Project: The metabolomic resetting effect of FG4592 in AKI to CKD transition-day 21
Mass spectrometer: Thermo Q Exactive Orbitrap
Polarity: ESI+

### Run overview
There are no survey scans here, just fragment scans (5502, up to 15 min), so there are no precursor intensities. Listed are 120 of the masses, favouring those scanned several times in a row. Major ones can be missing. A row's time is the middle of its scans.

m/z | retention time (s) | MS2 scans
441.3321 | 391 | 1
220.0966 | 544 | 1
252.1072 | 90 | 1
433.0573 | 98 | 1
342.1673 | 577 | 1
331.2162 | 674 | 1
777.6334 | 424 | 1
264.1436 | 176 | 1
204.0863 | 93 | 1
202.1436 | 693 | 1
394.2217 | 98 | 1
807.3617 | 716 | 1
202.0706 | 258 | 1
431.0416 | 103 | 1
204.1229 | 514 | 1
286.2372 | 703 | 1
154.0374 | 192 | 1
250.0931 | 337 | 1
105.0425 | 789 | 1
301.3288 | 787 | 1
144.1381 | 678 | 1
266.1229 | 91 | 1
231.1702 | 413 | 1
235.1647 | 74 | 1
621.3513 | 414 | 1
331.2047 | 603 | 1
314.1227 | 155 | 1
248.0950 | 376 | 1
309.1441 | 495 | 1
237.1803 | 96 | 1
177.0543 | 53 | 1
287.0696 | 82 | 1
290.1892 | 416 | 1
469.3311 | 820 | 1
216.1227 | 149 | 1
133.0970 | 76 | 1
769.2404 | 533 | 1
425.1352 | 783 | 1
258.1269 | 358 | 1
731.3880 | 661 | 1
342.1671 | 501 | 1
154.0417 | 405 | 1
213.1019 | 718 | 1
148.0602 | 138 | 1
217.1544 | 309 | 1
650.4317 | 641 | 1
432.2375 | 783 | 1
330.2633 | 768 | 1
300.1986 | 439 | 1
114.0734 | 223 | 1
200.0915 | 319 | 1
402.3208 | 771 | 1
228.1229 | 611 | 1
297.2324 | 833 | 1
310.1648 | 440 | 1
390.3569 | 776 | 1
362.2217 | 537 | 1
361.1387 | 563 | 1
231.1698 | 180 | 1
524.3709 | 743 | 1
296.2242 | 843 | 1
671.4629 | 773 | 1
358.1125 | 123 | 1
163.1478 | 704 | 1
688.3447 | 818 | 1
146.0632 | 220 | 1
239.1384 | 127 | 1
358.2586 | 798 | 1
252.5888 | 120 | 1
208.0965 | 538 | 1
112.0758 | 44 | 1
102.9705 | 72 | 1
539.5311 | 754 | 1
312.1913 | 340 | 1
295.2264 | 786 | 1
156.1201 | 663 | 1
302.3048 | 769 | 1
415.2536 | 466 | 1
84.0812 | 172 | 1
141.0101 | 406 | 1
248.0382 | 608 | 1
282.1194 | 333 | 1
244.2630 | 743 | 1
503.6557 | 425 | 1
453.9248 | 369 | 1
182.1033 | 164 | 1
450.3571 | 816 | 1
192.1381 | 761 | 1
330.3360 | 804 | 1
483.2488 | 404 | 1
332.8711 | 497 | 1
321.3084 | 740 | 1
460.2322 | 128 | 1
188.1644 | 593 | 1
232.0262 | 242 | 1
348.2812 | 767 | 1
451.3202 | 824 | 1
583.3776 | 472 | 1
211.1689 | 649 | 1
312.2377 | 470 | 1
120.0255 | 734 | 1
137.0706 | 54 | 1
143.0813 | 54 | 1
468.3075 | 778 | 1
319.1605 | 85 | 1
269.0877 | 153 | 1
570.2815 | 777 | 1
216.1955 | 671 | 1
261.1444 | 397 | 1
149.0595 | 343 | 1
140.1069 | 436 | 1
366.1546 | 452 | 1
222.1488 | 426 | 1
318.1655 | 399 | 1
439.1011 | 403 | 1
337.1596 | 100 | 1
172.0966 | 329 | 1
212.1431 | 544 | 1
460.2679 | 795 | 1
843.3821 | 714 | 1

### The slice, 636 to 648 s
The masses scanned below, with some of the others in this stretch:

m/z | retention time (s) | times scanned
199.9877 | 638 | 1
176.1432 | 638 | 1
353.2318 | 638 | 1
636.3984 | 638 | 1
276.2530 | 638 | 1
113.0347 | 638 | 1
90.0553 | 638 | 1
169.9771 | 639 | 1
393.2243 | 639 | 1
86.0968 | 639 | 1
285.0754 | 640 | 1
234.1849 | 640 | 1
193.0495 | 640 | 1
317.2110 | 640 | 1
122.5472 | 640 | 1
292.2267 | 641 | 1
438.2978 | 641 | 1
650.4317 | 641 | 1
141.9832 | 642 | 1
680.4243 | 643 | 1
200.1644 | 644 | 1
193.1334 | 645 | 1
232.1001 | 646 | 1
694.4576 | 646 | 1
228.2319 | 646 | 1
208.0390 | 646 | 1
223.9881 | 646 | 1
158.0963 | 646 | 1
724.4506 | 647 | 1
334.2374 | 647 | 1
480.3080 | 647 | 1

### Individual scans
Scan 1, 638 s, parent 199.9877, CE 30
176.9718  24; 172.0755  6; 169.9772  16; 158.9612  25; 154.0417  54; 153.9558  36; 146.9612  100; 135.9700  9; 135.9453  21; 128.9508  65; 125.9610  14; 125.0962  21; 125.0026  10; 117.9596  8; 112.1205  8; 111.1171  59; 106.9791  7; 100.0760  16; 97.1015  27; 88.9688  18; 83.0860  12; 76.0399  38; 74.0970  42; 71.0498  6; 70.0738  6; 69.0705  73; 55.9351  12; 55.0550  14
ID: Probably not a sample metabolite as such: iron adduct ion, FeC5H8N2O3+. (p = 0.96) The spectrum may be mixed.

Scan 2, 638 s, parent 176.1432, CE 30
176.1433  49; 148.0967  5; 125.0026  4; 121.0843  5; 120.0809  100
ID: Composition C12H18N+; not identified further. (p = 1.00).
Peak formulas, by exact mass:
120.0809: C8H10N+
176.1433: C12H18N+ precursor

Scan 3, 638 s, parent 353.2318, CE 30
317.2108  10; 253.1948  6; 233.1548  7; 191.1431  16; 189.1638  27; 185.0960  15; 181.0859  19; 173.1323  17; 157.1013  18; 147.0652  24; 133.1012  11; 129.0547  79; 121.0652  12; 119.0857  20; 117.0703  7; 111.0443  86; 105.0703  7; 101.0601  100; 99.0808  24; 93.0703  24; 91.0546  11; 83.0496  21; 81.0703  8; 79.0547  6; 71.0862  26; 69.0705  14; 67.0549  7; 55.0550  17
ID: Composition C20H33O5+; not identified further. (p = 1.00).
Peak formulas, by exact mass:
55.0550: C4H7+
67.0549: C5H7+
69.0705: C5H9+
71.0862: C5H11+
79.0547: C6H7+
81.0703: C6H9+
83.0496: C5H7O+
91.0546: C7H7+
93.0703: C7H9+
99.0808: C6H11O+
101.0601: C5H9O2+
105.0703: C8H9+
111.0443: C6H7O2+
117.0703: C9H9+
119.0857: C9H11+
121.0652: C8H9O+
129.0547: C6H9O3+
133.1012: C10H13+
147.0652: C6H11O4+
157.1013: C12H13+
173.1323: C13H17+
181.0859: C10H13O3+
185.0960: C13H13O+
189.1638: C14H21+
191.1431: C13H19O+
233.1548: C15H21O2+
253.1948: C19H25+
317.2108: C20H29O3+

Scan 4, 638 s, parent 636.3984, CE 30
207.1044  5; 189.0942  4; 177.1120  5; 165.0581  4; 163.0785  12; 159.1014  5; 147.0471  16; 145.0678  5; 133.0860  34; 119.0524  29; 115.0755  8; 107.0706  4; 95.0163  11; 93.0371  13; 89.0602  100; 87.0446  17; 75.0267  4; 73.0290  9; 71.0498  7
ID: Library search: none. Formula: undetermined. Fragments with one fitting formula: 133.0860 C6H13O3+, 115.0755 C6H11O2+, 89.0602 C4H9O2+, 87.0446 C4H7O2+, 73.0290 C3H5O2+, 71.0498 C4H7O+. Commonly read as 133.0860 (polyethylene glycol unit), 89.0602 (polyethylene glycol unit), though other structures fit.

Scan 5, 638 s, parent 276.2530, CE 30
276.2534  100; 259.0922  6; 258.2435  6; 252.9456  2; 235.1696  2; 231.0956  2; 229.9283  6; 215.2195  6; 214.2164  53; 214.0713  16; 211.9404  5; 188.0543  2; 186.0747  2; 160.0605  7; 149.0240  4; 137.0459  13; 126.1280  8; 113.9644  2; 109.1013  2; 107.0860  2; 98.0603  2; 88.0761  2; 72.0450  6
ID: Best ion formula, uncertain: C15H34NO3+. (p = 0.51).
Peak formulas, by exact mass:
72.0450: C3H6NO+
126.1280: C8H16N+
214.2164: C13H28NO+
258.2435: C15H32NO2+
276.2534: C15H34NO3+ precursor

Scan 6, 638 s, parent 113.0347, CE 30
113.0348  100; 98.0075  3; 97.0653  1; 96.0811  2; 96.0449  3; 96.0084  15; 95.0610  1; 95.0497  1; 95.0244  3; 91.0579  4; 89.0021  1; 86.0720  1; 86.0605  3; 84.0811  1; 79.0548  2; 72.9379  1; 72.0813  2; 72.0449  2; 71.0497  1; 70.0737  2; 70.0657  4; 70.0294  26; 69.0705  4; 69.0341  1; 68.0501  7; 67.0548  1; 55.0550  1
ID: Tentatively Uracil, O=c1cc[nH]c(=O)[nH]1 or a related isomer (C4H4N2O2, [M+H]+). (p = 0.66).
Candidates for C4H4N2O2 [M+H]+, with the chance of each:
Uracil, O=c1cc[nH]c(=O)[nH]1, p=39%
none of these, p=61%
Peak formulas, by exact mass:
70.0294: C3H4NO+
95.0244: C4H3N2O+
96.0084: C4H2NO2+
113.0348: C4H5N2O2+ precursor

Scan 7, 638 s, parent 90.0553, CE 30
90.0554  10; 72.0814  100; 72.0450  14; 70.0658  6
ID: Composition C3H8NO2+; not identified further. Much of the strong signal is not assigned to this ion.

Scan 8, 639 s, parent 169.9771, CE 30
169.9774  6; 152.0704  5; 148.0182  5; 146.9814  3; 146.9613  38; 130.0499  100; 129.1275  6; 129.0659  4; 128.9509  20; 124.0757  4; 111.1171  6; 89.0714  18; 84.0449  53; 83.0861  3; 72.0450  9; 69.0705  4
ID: Probably not a sample metabolite as such: iron adduct ion, FeC4H6N2O2+. (p = 0.97)

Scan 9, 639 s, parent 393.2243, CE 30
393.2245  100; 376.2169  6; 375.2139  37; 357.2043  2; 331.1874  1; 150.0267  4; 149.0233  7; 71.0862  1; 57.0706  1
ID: Tentatively 6-keto-PGF1a, CCCCCC(O)C=CC1C(O)CC(O)C1CC(=O)CCCCC(=O)O (C20H34O6, [M+Na]+). (p = 0.63).
Candidates for C20H34O6 [M+Na]+, with the chance of each:
6-keto-PGF1a, CCCCCC(O)C=CC1C(O)CC(O)C1CC(=O)CCCCC(=O)O, p=63%
TXB2, CCCCCC(O)C=CC1OC(O)CC(O)C1CC=CCCCC(=O)O, p=12%
19R-Hydroxy-PGE1, CC(O)CCCC(O)C=CC1C(O)CC(=O)C1CCCCCCC(=O)O, p=6%
none of these, p=19%
Peak formulas, by exact mass:
149.0233: C8H5O3+
375.2139: C20H32NaO5+
393.2245: C20H34NaO6+ precursor

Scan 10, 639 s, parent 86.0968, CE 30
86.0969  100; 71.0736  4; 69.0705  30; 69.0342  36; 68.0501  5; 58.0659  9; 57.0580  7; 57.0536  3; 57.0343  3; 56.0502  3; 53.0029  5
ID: Ion C5H12N+, likely [M+H]+ of C5H11N; structure open.

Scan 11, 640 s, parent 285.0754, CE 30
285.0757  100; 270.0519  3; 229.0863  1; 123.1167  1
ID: Composition C16H13O5+; not identified further. (p = 0.99).
Candidates for C16H12O5 [M+H]+, with the chance of each:
biochanin A, COc1ccc(-c2coc3cc(O)cc(O)c3c2=O)cc1, p=30%
Glycitein, COc1cc2c(=O)c(-c3ccc(O)cc3)coc2cc1O, p=5%
Genkwanin, COc1cc(O)c2c(=O)cc(-c3ccc(O)cc3)oc2c1, p=4%
wogonin, COc1c(O)cc(O)c2c(=O)cc(-c3ccccc3)oc12, p=4%
none of these, p=57%
Peak formulas, by exact mass:
229.0863: C14H13O3+
270.0519: C15H10O5+•
285.0757: C16H13O5+ precursor

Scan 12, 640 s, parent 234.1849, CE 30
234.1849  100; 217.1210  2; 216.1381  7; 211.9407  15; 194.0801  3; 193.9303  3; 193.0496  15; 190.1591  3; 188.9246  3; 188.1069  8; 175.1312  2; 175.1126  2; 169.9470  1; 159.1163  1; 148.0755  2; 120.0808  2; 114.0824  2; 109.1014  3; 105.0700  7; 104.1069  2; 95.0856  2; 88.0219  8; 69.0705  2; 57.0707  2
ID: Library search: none. Formula: undetermined. Neutral losses: C3H9N to 175.1126. Fragments with one fitting formula: 120.0808 C8H10N+, 109.1014 C8H13+, 105.0700 C8H9+, 104.1069 C5H14NO+, 95.0856 C7H11+, 69.0705 C5H9+. Commonly read as 120.0808 (phenylalanine immonium), though other structures fit.

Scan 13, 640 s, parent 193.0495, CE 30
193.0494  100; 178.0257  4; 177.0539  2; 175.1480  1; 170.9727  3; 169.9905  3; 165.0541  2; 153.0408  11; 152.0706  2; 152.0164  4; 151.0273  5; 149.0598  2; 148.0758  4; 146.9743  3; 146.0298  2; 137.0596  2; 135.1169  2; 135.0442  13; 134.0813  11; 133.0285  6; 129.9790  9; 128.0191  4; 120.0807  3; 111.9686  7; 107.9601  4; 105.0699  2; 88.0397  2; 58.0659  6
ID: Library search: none. Formula: undetermined. Neutral losses: CO to 165.0541, CO2 to 149.0598, C2H4O2 to 133.0285. Fragments with one fitting formula: 105.0699 C8H9+, 88.0397 C3H6NO2+.

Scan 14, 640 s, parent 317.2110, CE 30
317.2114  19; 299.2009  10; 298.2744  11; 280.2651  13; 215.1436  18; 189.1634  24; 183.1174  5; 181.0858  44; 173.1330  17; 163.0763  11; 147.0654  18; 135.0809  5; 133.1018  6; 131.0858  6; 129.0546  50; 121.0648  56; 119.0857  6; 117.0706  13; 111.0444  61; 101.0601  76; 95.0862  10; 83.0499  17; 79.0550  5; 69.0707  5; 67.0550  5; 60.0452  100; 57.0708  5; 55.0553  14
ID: Composition C20H29O3+; not identified further. (p = 1.00).
Peak formulas, by exact mass:
55.0553: C4H7+
57.0708: C4H9+
67.0550: C5H7+
69.0707: C5H9+
79.0550: C6H7+
83.0499: C5H7O+
95.0862: C7H11+
101.0601: C5H9O2+
111.0444: C6H7O2+
117.0706: C9H9+
119.0857: C9H11+
121.0648: C8H9O+
129.0546: C6H9O3+
131.0858: C10H11+
133.1018: C10H13+
135.0809: C9H11O+
163.0763: C10H11O2+
173.1330: C13H17+
181.0858: C10H13O3+
183.1174: C14H15+
189.1634: C14H21+
215.1436: C15H19O+
299.2009: C20H27O2+
317.2114: C20H29O3+ precursor

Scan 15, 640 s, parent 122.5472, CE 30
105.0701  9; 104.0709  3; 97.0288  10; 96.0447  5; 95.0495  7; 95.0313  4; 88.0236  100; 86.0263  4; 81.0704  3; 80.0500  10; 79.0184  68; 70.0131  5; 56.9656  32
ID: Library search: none. Formula: undetermined. The spectrum may be mixed.

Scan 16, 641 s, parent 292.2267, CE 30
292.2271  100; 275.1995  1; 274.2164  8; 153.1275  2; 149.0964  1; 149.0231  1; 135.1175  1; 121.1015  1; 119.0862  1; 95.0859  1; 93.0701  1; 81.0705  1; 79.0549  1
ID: Composition C18H30NO2+; not identified further. (p = 1.00).
Peak formulas, by exact mass:
79.0549: C6H7+
81.0705: C6H9+
93.0701: C7H9+
95.0859: C7H11+
119.0862: C9H11+
121.1015: C9H13+
135.1175: C10H15+
149.0964: C10H13O+
153.1275: C10H17O+
274.2164: C18H28NO+
292.2271: C18H30NO2+ precursor

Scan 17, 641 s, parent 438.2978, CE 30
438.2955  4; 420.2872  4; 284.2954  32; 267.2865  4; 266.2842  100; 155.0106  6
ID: [M+H]+ of LPE O-16:1, C21H44NO6P; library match, given at the level the spectrum supports. The chain is known only by its carbons and double bonds.
Peak formulas, by exact mass:
155.0106: C3H8O5P+
266.2842: C18H36N+
284.2954: C18H38NO+
420.2872: C21H43NO5P+
438.2955: C21H45NO6P+ precursor

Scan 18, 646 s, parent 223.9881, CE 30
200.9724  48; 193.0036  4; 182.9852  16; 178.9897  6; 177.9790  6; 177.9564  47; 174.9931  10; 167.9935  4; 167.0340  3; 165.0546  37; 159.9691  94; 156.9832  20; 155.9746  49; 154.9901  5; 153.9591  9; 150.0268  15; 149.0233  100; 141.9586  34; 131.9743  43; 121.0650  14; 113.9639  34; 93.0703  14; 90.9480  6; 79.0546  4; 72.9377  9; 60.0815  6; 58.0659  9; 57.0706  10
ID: Likely inorganic or metal-containing ion. (p = 0.80) The spectrum may be mixed.

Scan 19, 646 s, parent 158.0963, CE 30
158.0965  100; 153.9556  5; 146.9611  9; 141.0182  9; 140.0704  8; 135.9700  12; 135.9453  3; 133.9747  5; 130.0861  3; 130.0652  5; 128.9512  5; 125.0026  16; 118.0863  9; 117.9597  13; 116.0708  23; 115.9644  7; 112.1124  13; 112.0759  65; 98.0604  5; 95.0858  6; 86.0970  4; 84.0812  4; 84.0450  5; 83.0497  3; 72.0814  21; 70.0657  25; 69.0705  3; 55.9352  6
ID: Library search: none. Formula: undetermined. Fragments with one fitting formula: 130.0652 C9H8N+, 84.0812 C5H10N+, 70.0657 C4H8N+. Commonly read as 70.0657 (proline immonium), though other structures fit. The spectrum may be mixed.

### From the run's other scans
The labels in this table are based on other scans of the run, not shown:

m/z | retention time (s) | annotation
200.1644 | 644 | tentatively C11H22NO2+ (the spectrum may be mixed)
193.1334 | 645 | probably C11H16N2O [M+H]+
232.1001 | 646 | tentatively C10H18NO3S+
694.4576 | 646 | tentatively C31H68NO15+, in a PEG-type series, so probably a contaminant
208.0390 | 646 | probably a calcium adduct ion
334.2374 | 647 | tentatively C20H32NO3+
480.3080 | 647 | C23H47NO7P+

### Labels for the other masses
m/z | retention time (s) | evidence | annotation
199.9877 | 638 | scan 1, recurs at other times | probably an iron adduct ion (perhaps background, or a peak's tail)
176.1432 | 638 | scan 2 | C12H18N+
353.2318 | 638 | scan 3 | C20H33O5+
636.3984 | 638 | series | probably a PEG-type polymer or detergent, in a series with steps of C2H4O
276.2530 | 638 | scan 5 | tentatively C15H34NO3+
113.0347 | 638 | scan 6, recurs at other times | tentatively Uracil or an isomer, C4H4N2O2 [M+H]+ (perhaps background, or a peak's tail)
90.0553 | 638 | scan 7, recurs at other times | probably C3H8NO2+ (the spectrum may be mixed) (perhaps background, or a peak's tail)
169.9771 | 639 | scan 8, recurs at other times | probably an iron adduct ion (perhaps background, or a peak's tail)
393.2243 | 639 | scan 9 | tentatively 6-keto-PGF1a, C20H34O6 [M+Na]+
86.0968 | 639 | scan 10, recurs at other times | probably C5H11N [M+H]+ (perhaps background, or a peak's tail)
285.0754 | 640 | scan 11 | C16H13O5+
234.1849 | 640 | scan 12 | unassigned
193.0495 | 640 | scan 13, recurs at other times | unassigned (perhaps background, or a peak's tail)
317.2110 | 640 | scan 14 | C20H29O3+
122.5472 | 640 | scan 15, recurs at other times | unassigned (perhaps background, or a peak's tail)
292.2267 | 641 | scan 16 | C18H30NO2+
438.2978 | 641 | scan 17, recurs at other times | putatively LPE O-16:1, C21H44NO6P [M+H]+ (perhaps background, or a peak's tail)
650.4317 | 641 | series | probably a PEG-type polymer or detergent, in a series with steps of C2H4O
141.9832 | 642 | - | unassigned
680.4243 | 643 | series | probably a PEG-type polymer or detergent, in a series with steps of C2H4O
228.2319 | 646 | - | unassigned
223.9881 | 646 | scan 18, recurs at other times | probably an inorganic or metal-containing ion (perhaps background, or a peak's tail)
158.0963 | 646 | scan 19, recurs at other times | unassigned (perhaps background, or a peak's tail)
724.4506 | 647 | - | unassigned